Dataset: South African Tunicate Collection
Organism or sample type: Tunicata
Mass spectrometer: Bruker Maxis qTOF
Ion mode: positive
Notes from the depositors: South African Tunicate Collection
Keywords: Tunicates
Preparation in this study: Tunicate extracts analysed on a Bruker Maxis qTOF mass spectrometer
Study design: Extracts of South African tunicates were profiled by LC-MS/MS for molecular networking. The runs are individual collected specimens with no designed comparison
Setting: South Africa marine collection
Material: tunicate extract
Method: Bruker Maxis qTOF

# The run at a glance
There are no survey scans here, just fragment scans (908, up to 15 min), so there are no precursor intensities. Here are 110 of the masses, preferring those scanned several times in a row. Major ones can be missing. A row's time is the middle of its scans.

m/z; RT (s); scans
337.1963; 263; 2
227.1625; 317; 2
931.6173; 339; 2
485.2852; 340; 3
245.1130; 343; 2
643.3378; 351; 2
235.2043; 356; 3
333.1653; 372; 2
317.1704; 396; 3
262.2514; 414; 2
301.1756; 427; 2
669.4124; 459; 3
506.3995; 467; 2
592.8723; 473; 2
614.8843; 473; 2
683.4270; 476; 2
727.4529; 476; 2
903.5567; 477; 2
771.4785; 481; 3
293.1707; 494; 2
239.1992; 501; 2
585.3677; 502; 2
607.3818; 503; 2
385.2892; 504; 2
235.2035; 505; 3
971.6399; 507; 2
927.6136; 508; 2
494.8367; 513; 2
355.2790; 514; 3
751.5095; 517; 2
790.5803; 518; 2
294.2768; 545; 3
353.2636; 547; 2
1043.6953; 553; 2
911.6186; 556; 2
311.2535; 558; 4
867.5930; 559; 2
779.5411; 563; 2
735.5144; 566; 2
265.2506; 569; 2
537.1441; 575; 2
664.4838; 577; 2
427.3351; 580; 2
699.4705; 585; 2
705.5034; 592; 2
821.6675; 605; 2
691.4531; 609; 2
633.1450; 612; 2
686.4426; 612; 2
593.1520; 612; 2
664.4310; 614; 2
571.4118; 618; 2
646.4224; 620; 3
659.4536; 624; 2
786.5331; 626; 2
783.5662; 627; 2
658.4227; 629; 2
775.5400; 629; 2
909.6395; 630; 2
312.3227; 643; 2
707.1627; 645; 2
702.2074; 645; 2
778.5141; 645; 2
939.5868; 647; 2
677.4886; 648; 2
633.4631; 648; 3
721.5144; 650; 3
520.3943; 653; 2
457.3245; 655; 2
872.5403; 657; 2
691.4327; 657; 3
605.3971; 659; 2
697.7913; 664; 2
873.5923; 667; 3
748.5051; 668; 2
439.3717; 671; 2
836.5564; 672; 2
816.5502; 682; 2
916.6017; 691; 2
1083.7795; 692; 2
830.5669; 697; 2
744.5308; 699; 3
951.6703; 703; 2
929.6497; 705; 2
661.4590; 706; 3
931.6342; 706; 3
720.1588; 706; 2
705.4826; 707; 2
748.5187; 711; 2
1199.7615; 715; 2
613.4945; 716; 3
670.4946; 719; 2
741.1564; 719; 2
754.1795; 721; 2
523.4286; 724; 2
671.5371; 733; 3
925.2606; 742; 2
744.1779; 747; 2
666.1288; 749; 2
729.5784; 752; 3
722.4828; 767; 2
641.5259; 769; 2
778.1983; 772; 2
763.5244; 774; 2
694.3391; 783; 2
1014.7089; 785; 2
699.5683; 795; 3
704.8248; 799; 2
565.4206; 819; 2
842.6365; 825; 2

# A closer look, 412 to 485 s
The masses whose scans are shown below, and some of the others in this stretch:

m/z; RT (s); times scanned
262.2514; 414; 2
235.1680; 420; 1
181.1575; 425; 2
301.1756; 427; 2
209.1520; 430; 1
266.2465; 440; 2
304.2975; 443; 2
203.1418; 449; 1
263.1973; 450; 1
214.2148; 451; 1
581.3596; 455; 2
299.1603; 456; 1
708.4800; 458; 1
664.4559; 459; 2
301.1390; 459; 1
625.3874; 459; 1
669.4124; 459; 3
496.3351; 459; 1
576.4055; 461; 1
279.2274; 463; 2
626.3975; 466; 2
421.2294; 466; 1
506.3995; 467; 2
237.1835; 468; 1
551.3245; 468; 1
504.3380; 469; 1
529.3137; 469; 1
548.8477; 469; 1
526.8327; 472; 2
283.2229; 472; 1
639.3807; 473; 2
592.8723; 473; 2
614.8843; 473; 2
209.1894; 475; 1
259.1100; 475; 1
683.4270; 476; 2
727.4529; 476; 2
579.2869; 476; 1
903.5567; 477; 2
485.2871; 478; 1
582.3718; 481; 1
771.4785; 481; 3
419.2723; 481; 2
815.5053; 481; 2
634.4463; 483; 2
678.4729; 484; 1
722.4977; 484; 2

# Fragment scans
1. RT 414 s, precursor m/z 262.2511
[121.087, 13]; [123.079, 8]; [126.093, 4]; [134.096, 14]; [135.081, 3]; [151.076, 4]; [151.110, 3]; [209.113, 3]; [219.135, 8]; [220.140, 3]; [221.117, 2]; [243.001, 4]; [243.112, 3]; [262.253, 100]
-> Tentative composition C18H32N+. A better scan would help confirm this.

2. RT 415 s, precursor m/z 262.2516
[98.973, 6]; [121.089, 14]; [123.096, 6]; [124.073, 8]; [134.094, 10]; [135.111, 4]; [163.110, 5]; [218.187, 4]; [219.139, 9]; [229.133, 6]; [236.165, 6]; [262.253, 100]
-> Tentative composition C18H32N+. A better scan would help confirm this.

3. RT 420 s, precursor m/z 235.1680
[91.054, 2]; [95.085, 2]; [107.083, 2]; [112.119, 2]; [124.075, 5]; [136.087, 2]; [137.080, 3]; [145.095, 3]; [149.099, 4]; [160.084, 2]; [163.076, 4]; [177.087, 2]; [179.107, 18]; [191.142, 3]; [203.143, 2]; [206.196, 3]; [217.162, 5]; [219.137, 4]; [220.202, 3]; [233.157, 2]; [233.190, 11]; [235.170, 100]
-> Precursor loses CH4O to 203.143, C4H8 to 179.107. Tentative composition C15H23O2+.

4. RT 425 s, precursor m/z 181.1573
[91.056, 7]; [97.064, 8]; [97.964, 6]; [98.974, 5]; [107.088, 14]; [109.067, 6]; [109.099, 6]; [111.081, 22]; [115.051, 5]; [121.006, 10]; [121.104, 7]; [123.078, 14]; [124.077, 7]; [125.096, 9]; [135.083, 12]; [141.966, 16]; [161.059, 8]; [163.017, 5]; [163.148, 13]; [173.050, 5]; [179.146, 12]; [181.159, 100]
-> Precursor loses H2O to 163.148, C4H8 to 125.096. Composition C12H21O+; not identified further. A better scan would help confirm this.

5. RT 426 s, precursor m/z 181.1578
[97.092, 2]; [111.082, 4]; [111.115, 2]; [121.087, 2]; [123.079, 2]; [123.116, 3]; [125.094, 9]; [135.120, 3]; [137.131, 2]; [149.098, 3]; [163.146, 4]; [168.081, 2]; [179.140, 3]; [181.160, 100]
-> Precursor loses C4H8 to 125.094. Tentative composition C12H21O+.

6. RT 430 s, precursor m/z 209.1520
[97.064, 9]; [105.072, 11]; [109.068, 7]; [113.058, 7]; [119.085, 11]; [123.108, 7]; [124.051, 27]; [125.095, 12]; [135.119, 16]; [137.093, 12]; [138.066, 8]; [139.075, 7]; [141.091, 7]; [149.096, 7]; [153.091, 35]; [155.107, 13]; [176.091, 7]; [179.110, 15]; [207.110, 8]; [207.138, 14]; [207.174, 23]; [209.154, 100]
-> Precursor loses C4H8 to 153.091, C5H8 to 141.091. Tentative composition C13H21O2+. A better scan would help confirm this.

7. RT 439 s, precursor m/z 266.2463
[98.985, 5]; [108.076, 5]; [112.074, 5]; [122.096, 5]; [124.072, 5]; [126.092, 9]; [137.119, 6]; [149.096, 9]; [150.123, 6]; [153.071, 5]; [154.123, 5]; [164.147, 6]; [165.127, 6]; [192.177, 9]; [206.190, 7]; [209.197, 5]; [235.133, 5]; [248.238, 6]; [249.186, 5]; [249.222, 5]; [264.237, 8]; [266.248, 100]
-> Precursor loses NH3 to 249.222. Tentative composition C17H32NO+. A better scan would help confirm this.

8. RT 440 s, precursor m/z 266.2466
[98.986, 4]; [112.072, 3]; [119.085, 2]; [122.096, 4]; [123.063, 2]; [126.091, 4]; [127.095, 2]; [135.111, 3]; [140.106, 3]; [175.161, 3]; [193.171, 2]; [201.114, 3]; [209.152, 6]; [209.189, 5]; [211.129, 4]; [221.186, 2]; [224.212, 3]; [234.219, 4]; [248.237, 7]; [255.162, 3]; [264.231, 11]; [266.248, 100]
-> Precursor loses H2O to 248.237. Tentative composition C17H32NO+. A better scan would help confirm this.

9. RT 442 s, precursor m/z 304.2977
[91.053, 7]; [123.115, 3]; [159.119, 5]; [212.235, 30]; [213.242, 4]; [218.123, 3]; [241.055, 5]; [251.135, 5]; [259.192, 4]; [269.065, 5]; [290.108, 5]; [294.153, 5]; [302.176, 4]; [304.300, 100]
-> Tentative composition C21H38N+.

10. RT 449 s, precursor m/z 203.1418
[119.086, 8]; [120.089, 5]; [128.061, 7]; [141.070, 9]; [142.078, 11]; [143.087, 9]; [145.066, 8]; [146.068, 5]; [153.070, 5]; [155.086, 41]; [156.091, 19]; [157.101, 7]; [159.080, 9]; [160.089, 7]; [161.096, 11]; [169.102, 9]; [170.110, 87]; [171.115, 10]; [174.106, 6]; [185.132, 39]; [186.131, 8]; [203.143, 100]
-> Composition C14H19O+; not identified further.

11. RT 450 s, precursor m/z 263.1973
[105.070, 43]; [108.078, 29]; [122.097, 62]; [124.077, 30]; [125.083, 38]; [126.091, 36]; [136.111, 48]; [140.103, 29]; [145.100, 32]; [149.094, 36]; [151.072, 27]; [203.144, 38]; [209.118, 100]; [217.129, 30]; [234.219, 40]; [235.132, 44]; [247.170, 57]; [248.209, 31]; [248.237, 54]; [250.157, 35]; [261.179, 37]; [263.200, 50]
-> Formula: undetermined. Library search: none.

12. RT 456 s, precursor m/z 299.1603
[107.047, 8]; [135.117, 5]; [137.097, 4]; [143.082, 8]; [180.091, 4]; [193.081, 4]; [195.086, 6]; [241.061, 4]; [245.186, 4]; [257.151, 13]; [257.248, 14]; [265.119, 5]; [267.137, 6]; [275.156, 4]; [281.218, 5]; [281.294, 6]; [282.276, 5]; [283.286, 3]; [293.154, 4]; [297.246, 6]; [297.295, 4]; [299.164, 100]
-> Precursor loses C2H2O to 257.151. Low-mass fragments fit 137.097 C9H13O+, 135.117 C10H15+. Formula: undetermined. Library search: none.

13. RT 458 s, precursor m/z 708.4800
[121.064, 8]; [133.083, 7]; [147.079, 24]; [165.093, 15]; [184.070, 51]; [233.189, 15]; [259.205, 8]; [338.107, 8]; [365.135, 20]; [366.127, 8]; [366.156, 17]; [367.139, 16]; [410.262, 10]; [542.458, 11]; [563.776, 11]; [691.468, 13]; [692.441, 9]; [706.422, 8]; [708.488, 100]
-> Assigned product ions: 542.458 C35H60NO3+, 366.156 C18H24NO7+, 233.189 C16H25O+, 121.064 C8H9O+. Tentative composition C36H71NO10P+.

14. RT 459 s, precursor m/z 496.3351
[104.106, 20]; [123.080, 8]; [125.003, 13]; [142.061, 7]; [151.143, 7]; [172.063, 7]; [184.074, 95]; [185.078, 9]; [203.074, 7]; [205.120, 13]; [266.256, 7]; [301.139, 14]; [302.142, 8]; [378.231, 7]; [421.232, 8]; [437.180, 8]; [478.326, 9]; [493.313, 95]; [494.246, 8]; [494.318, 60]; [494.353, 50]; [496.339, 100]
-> Tentative composition C24H51NO7P+. A better scan would help confirm this.

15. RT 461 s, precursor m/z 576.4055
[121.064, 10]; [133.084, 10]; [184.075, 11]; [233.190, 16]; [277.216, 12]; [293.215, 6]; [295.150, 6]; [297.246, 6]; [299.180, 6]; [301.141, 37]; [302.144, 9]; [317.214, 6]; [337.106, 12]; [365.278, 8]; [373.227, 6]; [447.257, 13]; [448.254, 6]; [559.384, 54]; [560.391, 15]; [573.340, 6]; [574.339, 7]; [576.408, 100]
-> Precursor loses NH3 to 559.384. Tentative composition C30H58NO9+. This spectrum alone may not be enough to confirm it.

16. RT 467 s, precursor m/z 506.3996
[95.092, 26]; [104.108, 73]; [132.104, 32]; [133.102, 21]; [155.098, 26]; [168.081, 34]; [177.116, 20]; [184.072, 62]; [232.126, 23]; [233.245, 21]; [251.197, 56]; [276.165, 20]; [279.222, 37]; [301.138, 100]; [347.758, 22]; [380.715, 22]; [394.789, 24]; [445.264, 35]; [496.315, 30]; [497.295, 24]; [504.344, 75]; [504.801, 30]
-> Low-mass fragments fit 133.102 C10H13+, 104.108 C5H14NO+. Formula: undetermined. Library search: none.

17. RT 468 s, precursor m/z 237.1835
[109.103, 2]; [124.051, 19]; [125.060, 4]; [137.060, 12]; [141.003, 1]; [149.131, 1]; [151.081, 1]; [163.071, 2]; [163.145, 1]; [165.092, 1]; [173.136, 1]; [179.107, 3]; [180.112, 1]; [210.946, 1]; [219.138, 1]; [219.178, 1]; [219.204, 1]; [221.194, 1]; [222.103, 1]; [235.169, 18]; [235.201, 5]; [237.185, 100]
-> Likely formula C15H24O2 ([M+H]+, ion C15H25O2+).
Chance of each structure for C15H24O2 [M+H]+:
- CCCCCCCCCc1cc(=O)cc(C)o1 (in silico): 0.05
- 4-methyl-6-nonylpyran-2-one, CCCCCCCCCc1cc(C)cc(=O)o1: 0.05
- none of these: 0.90

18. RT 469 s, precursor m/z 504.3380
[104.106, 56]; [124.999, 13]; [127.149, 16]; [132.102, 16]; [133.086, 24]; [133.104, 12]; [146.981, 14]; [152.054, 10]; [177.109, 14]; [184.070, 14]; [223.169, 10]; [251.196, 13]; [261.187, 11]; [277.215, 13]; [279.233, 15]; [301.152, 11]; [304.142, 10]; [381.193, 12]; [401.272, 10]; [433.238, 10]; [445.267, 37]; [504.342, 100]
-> Precursor loses C3H9N to 445.267. Low-mass fragments fit 127.149 C9H19+, 104.106 C5H14NO+. Formula: undetermined. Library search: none.

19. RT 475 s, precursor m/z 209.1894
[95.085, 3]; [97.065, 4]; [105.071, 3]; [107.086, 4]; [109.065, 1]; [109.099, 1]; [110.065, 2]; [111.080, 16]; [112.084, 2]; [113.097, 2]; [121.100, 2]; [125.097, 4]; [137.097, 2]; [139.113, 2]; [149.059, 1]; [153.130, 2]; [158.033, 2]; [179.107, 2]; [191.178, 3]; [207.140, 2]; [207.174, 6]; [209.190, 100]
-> Composition C14H25O+; not identified further.

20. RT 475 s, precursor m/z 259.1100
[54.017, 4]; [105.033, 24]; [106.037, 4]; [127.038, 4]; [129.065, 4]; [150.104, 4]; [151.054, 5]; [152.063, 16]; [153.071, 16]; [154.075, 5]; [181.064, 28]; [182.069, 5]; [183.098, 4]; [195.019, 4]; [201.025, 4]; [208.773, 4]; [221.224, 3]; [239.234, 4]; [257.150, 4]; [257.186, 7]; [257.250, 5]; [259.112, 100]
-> Fragments: 181.064 C13H9O+, 153.071 C12H9+, 105.033 C7H5O+. Likely formula C19H14O ([M+H]+, ion C19H15O+). Class: Benzene and substituted derivatives.
Chance of each structure for C19H14O [M+H]+:
- O=C(c1ccccc1)c1ccc(-c2ccccc2)cc1: 0.42
- O=C(c1ccccc1)c1ccc2c3c(cccc13)CC2: 0.03
- none of these: 0.55

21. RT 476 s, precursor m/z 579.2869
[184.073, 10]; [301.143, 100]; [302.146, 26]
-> Composition C32H44NaO8+; not identified further.

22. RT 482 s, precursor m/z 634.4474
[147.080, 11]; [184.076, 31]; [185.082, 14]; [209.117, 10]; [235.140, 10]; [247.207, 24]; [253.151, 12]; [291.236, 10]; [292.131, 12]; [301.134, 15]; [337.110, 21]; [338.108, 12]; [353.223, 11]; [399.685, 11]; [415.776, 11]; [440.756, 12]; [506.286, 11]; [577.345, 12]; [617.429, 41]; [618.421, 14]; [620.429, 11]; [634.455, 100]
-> [M+H]+ of PC 25:1, C33H64NO8P (rule-based lipid annotation).

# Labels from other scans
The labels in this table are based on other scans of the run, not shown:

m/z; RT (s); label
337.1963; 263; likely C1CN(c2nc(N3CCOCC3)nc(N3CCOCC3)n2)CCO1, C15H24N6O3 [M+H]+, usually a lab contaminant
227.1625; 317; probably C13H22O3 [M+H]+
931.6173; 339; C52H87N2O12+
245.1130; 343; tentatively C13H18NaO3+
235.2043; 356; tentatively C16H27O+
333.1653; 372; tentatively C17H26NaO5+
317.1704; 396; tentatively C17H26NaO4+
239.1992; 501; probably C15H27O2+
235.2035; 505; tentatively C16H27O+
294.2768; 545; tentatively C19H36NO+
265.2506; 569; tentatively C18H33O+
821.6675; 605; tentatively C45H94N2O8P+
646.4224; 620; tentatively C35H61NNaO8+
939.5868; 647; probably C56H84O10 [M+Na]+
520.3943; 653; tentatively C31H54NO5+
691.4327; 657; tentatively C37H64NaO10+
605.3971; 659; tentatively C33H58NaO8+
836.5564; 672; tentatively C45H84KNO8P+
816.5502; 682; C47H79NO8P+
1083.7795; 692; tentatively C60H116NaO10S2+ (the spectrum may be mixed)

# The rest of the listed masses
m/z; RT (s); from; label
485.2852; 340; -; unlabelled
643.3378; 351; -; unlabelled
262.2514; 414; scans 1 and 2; tentatively C18H32N+
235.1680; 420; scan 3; tentatively C15H23O2+
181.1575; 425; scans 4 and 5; probably C12H21O+
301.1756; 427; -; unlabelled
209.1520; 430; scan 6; tentatively C13H21O2+
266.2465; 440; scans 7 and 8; tentatively C17H32NO+
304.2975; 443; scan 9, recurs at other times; tentatively C21H38N+ (perhaps background, or a peak's tail)
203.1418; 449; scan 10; C14H19O+
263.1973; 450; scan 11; unlabelled
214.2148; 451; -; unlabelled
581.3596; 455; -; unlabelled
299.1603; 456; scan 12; unlabelled
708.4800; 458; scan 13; tentatively C36H71NO10P+
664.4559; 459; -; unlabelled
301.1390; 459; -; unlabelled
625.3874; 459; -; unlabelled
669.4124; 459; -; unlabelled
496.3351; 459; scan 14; tentatively C24H51NO7P+
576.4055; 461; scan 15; tentatively C30H58NO9+
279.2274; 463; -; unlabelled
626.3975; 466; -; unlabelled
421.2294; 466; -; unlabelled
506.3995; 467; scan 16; unlabelled
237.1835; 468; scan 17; probably C15H24O2 [M+H]+
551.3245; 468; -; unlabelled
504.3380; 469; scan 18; unlabelled
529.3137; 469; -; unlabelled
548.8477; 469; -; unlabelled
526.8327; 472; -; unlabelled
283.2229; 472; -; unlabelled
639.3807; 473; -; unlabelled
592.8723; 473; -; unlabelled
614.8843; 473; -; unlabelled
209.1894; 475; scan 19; C14H25O+
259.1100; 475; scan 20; probably C19H14O [M+H]+
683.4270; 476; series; likely an ethoxylated polymer, in a series with steps of C2H4O
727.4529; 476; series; likely an ethoxylated polymer, in a series with steps of C2H4O
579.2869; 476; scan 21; C32H44NaO8+
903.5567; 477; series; likely an ethoxylated polymer, in a series with steps of C2H4O
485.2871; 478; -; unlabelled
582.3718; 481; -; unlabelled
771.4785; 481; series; likely an ethoxylated polymer, in a series with steps of C2H4O
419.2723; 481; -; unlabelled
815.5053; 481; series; likely an ethoxylated polymer, in a series with steps of C2H4O
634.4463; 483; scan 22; PC 25:1, C33H64NO8P [M+H]+
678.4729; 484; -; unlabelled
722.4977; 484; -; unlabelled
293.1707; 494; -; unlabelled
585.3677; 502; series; likely an ethoxylated polymer, in a series with steps of C2H4O
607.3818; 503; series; likely an ethoxylated polymer, in a series with steps of C2H4O
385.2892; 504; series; likely an ethoxylated polymer, in a series with steps of C2H4O
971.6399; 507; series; likely an ethoxylated polymer, in a series with steps of C2H4O
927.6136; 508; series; likely an ethoxylated polymer, in a series with steps of C2H4O
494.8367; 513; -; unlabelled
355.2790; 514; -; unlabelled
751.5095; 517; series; likely an ethoxylated polymer, in a series with steps of C2H4O
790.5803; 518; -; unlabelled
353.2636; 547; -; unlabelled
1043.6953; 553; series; likely an ethoxylated polymer, in a series with steps of C2H4O
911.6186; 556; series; likely an ethoxylated polymer, in a series with steps of C2H4O
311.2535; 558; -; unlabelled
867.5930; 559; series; likely an ethoxylated polymer, in a series with steps of C2H4O
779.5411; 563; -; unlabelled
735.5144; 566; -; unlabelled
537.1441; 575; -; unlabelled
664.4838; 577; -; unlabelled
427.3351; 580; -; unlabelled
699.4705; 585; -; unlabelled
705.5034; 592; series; likely an ethoxylated polymer, in a series with steps of C2H4O
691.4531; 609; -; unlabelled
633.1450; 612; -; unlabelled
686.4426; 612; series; likely an ethoxylated polymer, in a series with steps of C2H4O
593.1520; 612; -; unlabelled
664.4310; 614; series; likely an ethoxylated polymer, in a series with steps of C2H4O
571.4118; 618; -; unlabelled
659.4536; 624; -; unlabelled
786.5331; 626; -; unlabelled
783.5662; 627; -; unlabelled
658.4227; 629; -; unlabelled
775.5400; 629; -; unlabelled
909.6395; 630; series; likely an ethoxylated polymer, in a series with steps of C2H4O
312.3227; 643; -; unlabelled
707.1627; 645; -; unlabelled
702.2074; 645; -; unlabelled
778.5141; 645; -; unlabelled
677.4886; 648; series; likely an ethoxylated polymer, in a series with steps of C2H4O
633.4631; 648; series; likely an ethoxylated polymer, in a series with steps of C2H4O
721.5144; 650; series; likely an ethoxylated polymer, in a series with steps of C2H4O
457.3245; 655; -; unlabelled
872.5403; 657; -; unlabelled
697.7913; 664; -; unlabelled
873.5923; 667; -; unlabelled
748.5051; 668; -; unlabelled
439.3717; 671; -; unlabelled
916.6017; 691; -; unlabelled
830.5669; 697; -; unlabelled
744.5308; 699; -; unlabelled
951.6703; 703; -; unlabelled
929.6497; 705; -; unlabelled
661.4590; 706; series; likely an ethoxylated polymer, in a series with steps of C2H4O
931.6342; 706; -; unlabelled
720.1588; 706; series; likely an ethoxylated polymer, in a series with steps of C2H4O
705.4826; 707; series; likely an ethoxylated polymer, in a series with steps of C2H4O
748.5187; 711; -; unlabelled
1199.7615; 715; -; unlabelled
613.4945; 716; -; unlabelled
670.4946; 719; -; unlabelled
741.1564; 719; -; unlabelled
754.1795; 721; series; likely an ethoxylated polymer, in a series with steps of C2H4O
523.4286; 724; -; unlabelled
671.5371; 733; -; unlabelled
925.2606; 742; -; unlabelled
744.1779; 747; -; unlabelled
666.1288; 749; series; likely an ethoxylated polymer, in a series with steps of C2H4O
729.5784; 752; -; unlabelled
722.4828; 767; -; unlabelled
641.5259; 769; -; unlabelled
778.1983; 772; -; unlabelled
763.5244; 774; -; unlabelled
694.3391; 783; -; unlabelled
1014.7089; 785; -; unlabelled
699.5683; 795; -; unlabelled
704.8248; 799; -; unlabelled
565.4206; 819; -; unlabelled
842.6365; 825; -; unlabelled